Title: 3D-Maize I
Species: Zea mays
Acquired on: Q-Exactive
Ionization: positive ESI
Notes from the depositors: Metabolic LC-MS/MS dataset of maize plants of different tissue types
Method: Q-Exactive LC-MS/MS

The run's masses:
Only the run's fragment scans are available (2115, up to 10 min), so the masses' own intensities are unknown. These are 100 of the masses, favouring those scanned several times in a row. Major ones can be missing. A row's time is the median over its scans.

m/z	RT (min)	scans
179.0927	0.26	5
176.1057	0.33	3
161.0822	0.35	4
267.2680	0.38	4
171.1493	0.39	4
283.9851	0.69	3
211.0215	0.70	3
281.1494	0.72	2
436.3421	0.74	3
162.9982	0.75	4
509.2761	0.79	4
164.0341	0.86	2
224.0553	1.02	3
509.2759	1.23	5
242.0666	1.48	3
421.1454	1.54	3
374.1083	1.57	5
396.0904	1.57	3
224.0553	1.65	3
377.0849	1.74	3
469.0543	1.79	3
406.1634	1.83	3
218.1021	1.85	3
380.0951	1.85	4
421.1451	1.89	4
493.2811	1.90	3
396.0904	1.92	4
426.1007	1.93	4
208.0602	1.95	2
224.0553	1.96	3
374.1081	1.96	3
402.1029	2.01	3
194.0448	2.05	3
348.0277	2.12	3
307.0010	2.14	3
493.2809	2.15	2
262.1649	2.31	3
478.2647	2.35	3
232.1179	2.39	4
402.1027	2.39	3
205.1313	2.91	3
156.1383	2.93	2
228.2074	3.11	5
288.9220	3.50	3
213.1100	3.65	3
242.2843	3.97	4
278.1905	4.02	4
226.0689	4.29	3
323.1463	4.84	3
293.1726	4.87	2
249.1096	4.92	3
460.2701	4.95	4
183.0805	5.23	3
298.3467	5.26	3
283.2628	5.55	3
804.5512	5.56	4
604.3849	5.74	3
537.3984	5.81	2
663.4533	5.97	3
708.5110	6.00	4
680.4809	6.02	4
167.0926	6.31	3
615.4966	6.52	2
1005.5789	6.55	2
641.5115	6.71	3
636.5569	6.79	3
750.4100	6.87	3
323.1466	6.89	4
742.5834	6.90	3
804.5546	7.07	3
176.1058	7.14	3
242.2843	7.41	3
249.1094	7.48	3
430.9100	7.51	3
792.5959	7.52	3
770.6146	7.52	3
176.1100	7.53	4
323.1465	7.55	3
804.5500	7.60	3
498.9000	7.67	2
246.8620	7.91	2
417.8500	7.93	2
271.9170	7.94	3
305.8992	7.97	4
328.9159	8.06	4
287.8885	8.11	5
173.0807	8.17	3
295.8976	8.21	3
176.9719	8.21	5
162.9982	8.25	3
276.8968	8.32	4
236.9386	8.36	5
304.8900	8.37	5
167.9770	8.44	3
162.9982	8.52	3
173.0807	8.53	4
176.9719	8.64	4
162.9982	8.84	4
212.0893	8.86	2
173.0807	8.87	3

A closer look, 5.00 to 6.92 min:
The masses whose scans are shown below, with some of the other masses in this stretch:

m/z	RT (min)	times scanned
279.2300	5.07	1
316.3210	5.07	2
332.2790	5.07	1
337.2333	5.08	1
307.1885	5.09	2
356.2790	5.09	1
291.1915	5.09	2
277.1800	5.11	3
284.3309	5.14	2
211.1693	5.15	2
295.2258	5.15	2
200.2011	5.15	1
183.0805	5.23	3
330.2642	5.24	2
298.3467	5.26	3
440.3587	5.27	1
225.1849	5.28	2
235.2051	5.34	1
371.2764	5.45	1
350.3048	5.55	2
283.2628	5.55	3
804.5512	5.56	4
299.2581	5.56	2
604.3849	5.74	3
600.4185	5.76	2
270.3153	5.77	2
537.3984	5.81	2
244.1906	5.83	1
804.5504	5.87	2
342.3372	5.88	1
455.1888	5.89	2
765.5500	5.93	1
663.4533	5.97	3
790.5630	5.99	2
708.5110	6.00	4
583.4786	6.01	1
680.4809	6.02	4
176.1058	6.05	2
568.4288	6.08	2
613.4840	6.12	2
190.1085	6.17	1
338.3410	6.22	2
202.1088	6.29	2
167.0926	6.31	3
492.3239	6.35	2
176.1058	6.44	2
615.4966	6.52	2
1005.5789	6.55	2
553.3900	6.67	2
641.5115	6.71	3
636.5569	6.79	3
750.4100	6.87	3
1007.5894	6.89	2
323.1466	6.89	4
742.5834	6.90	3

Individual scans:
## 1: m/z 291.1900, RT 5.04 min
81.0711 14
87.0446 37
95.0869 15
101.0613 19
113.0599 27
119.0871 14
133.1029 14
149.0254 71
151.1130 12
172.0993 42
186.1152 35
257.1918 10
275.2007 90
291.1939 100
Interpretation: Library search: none. No confident formula. Low-mass fragments fit 113.0599 C6H9O2+, 87.0446 C4H7O2+.

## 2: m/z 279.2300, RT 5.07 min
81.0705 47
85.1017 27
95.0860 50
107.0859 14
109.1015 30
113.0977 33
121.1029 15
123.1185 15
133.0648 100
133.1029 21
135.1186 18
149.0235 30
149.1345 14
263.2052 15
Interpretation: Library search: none. No confident formula. Low-mass fragments fit 85.1017 C6H13+.

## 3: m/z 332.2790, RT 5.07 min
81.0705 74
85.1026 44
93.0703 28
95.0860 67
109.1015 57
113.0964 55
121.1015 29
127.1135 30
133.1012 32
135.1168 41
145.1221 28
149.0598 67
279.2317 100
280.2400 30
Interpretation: The ion is C18H38NO4+. (p = 0.99).
Annotated peaks: m/z 81.0705 C6H9+; m/z 93.0703 C7H9+; m/z 95.0860 C7H11+; m/z 109.1015 C8H13+; m/z 113.0964 C7H13O+; m/z 121.1015 C9H13+; m/z 133.1012 C10H13+; m/z 135.1168 C10H15+; m/z 145.1221 C8H17O2+

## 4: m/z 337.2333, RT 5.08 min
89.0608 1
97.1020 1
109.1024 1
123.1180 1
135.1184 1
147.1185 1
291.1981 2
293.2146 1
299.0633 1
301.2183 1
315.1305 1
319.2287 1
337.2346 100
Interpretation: Best ion formula, uncertain: C18H34NaO4+. A better scan would help confirm this.

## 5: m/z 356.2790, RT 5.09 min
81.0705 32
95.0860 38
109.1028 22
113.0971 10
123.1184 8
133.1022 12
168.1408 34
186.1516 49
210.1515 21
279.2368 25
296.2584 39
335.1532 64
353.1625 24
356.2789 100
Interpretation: The ion is C20H38NO4+. A better scan would help confirm this. Much of the strong signal is not assigned to this ion.

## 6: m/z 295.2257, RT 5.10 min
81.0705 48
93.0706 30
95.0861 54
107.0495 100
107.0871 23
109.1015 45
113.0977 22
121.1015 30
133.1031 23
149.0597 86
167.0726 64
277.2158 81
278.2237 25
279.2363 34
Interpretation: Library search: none. No confident formula. Precursor loses H2O to 277.2158. Low-mass fragments fit 121.1015 C9H13+, 109.1015 C8H13+, 107.0495 C7H7O+, 95.0861 C7H11+, 93.0706 C7H9+, 81.0705 C6H9+.

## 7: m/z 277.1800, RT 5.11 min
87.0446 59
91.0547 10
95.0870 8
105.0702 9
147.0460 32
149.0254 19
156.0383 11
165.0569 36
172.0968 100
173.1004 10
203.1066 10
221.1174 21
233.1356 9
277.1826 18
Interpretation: Best ion formula, uncertain: C17H25O3+. A better scan would help confirm this. Much of the strong signal is not assigned to this ion.

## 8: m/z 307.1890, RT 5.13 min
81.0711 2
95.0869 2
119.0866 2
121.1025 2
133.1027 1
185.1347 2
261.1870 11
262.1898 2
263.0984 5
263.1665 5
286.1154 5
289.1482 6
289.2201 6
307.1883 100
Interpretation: Best ion formula, uncertain: C16H28NaO4+. A better scan would help confirm this.

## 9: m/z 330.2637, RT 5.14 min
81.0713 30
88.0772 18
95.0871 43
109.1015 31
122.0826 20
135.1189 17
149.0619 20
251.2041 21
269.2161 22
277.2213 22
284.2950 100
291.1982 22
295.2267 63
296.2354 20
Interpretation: The ion is C18H36NO4+. Much of the strong signal is not assigned to this ion.

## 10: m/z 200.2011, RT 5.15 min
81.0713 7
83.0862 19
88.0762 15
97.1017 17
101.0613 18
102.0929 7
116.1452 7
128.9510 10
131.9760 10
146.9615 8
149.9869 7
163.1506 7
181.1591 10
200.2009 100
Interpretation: C12H26NO+; most likely C12H25NO as [M+H]+. No structure assigned.

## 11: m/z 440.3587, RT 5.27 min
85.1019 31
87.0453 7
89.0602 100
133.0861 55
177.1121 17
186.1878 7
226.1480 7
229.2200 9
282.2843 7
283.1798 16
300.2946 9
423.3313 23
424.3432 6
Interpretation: Best ion formula, uncertain: C22H50NO7+. A better scan would help confirm this. (p = 0.76).
Ranked candidates for C22H46O7 [M+NH4]+: 0.27 CCCCCCCCCCOCCOCCOCCOCCOCCOCCO; 0.03 OCCCCCCCCCCCCOCCOCCOCCOCCOCCO; 0.70 something else
Annotated peaks: m/z 85.1019 C6H13+; m/z 89.0602 C4H9O2+; m/z 133.0861 C6H13O3+; m/z 177.1121 C8H17O4+

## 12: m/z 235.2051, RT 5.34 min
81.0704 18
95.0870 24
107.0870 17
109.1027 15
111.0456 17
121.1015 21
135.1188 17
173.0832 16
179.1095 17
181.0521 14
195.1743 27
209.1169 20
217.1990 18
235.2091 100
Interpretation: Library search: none. No confident formula. Low-mass fragments fit 121.1015 C9H13+, 81.0704 C6H9+.

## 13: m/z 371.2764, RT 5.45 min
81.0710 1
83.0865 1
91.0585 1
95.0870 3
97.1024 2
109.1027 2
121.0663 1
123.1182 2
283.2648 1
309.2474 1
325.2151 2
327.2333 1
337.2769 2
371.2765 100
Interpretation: Best ion formula, uncertain: C19H40NaO5+. This ion alone may not settle the call.

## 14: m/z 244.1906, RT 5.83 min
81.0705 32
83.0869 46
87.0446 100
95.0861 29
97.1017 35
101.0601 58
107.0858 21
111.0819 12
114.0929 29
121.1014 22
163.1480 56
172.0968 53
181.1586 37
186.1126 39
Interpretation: C13H26NO3+; most likely C13H25NO3 as [M+H]+. No structure assigned. (p = 0.85).
Annotated peaks: m/z 81.0705 C6H9+; m/z 87.0446 C4H7O2+; m/z 95.0861 C7H11+; m/z 97.1017 C7H13+; m/z 101.0601 C5H9O2+; m/z 107.0858 C8H11+; m/z 121.1014 C9H13+; m/z 163.1480 C12H19+; m/z 172.0968 C8H14NO3+ loss of C5H12; m/z 181.1586 C12H21O+ loss of CH5NO2; m/z 186.1126 C9H16NO3+ loss of C4H10

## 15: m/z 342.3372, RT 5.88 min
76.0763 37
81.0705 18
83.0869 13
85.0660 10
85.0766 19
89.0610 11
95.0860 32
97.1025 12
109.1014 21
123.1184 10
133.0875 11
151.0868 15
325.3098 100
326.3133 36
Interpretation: Best ion formula, uncertain: C21H44NO2+. This ion alone may not settle the call.

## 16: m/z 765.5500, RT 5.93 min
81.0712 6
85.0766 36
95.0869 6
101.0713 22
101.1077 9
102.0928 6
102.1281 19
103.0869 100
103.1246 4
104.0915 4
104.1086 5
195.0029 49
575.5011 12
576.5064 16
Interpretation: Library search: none. No confident formula. Low-mass fragments fit 103.0869 C4H11N2O+, 102.1281 C6H16N+, 101.1077 C5H13N2+, 101.0713 C4H9N2O+, 85.0766 C4H9N2+.

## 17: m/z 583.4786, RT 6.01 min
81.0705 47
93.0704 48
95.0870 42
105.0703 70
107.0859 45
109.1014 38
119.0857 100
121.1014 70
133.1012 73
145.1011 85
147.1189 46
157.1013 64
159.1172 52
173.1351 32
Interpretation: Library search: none. No confident formula. Low-mass fragments fit 159.1172 C12H15+, 157.1013 C12H13+, 145.1011 C11H13+, 133.1012 C10H13+, 121.1014 C9H13+, 119.0857 C9H11+, 109.1014 C8H13+, 107.0859 C8H11+, 105.0703 C8H9+, 93.0704 C7H9+, 81.0705 C6H9+.

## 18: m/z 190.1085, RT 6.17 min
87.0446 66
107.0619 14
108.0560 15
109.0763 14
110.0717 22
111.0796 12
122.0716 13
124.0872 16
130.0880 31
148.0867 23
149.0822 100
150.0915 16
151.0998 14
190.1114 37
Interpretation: The ion is C9H12N5+. A better scan would help confirm this. (p = 0.95).
Annotated peaks: m/z 108.0560 C5H6N3+ loss of C4H6N2; m/z 109.0763 C6H9N2+ loss of C3H3N3; m/z 110.0717 C5H8N3+ loss of C4H4N2; m/z 122.0716 C6H8N3+ loss of C3H4N2; m/z 124.0872 C6H10N3+ loss of C3H2N2; m/z 148.0867 C8H10N3+ loss of CH2N2; m/z 149.0822 C7H9N4+ loss of C2H3N; m/z 190.1114 precursor

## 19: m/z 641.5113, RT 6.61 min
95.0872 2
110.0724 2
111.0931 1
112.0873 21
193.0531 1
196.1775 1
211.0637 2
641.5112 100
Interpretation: The ion is C39H70NaO5+. This ion alone may not settle the call.

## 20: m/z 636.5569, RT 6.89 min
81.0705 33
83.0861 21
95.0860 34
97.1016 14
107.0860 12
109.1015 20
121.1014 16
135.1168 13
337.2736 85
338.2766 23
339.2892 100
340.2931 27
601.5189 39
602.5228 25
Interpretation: Fragments are those of a diacylglycerol. Mass fits DG 18:1_18:2, C39H70O5, as [M+NH4]+.
Annotated peaks: m/z 81.0705 C6H9+; m/z 83.0861 C6H11+; m/z 95.0860 C7H11+; m/z 97.1016 C7H13+; m/z 107.0860 C8H11+; m/z 109.1015 C8H13+; m/z 121.1014 C9H13+; m/z 135.1168 C10H15+; m/z 601.5189 C39H69O4+ loss of H2O + NH3

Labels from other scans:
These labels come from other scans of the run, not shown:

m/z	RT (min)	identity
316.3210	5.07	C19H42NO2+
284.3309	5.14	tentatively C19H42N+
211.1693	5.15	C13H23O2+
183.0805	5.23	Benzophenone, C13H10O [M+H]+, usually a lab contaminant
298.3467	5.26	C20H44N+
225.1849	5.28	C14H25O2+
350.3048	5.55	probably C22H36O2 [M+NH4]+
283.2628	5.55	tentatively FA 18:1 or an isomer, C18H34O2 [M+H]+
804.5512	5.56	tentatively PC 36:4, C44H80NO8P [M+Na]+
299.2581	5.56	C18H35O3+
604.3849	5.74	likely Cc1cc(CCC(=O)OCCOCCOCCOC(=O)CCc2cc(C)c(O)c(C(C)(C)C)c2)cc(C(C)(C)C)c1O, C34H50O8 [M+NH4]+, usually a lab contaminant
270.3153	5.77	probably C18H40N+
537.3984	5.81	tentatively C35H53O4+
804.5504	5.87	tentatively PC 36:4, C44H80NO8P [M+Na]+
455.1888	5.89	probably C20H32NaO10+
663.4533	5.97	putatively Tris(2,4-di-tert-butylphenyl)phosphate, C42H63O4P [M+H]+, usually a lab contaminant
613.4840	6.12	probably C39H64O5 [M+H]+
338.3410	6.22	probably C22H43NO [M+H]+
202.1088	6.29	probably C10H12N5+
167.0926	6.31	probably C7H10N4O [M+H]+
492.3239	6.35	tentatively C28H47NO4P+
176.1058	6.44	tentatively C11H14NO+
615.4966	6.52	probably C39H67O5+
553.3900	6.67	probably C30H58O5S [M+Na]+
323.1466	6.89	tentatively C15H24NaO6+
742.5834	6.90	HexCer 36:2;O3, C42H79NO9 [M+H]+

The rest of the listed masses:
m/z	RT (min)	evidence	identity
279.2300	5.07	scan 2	unknown
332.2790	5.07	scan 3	C18H38NO4+
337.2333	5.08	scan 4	tentatively C18H34NaO4+
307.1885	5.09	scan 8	tentatively C16H28NaO4+
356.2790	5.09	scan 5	probably C20H38NO4+ (the spectrum may be mixed)
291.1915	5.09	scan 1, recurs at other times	unknown (perhaps background, or a peak's tail)
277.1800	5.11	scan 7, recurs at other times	tentatively C17H25O3+ (the spectrum may be mixed) (perhaps background, or a peak's tail)
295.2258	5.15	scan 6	unknown
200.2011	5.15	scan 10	probably C12H25NO [M+H]+
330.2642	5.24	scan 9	probably C18H36NO4+ (the spectrum may be mixed)
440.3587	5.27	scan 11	tentatively C22H50NO7+
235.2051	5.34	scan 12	unknown
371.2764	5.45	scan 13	tentatively C19H40NaO5+
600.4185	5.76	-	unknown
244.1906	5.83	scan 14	probably C13H25NO3 [M+H]+
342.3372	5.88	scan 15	tentatively C21H44NO2+
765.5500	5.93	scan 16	unknown
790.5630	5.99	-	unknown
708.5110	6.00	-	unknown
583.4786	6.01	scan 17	unknown
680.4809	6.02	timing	probably [M+NH4]+ of the molecule that gives 663.4533 (putatively Tris(2,4-di-tert-butylphenyl)phosphate), usually a lab contaminant
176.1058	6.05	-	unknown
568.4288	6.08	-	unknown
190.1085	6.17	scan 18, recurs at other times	probably C9H12N5+ (perhaps background, or a peak's tail)
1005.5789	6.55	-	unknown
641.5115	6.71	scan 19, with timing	probably [M+Na]+ of the molecule that gives 636.5569 (DG 18:1_18:2)
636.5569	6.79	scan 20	DG 18:1_18:2, C39H70O5 [M+NH4]+
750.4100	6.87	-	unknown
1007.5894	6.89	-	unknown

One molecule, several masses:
- At 5.97 min, 2 masses probably come from one molecule, putatively Tris(2,4-di-tert-butylphenyl)phosphate (C42H63O4P), usually a lab contaminant: 663.4533 [M+H]+ and 680.4809 [M+NH4]+.
- At 6.79 min, 2 masses probably come from one molecule, DG 18:1_18:2 (C39H70O5): 636.5569 [M+NH4]+ and 641.5115 [M+Na]+.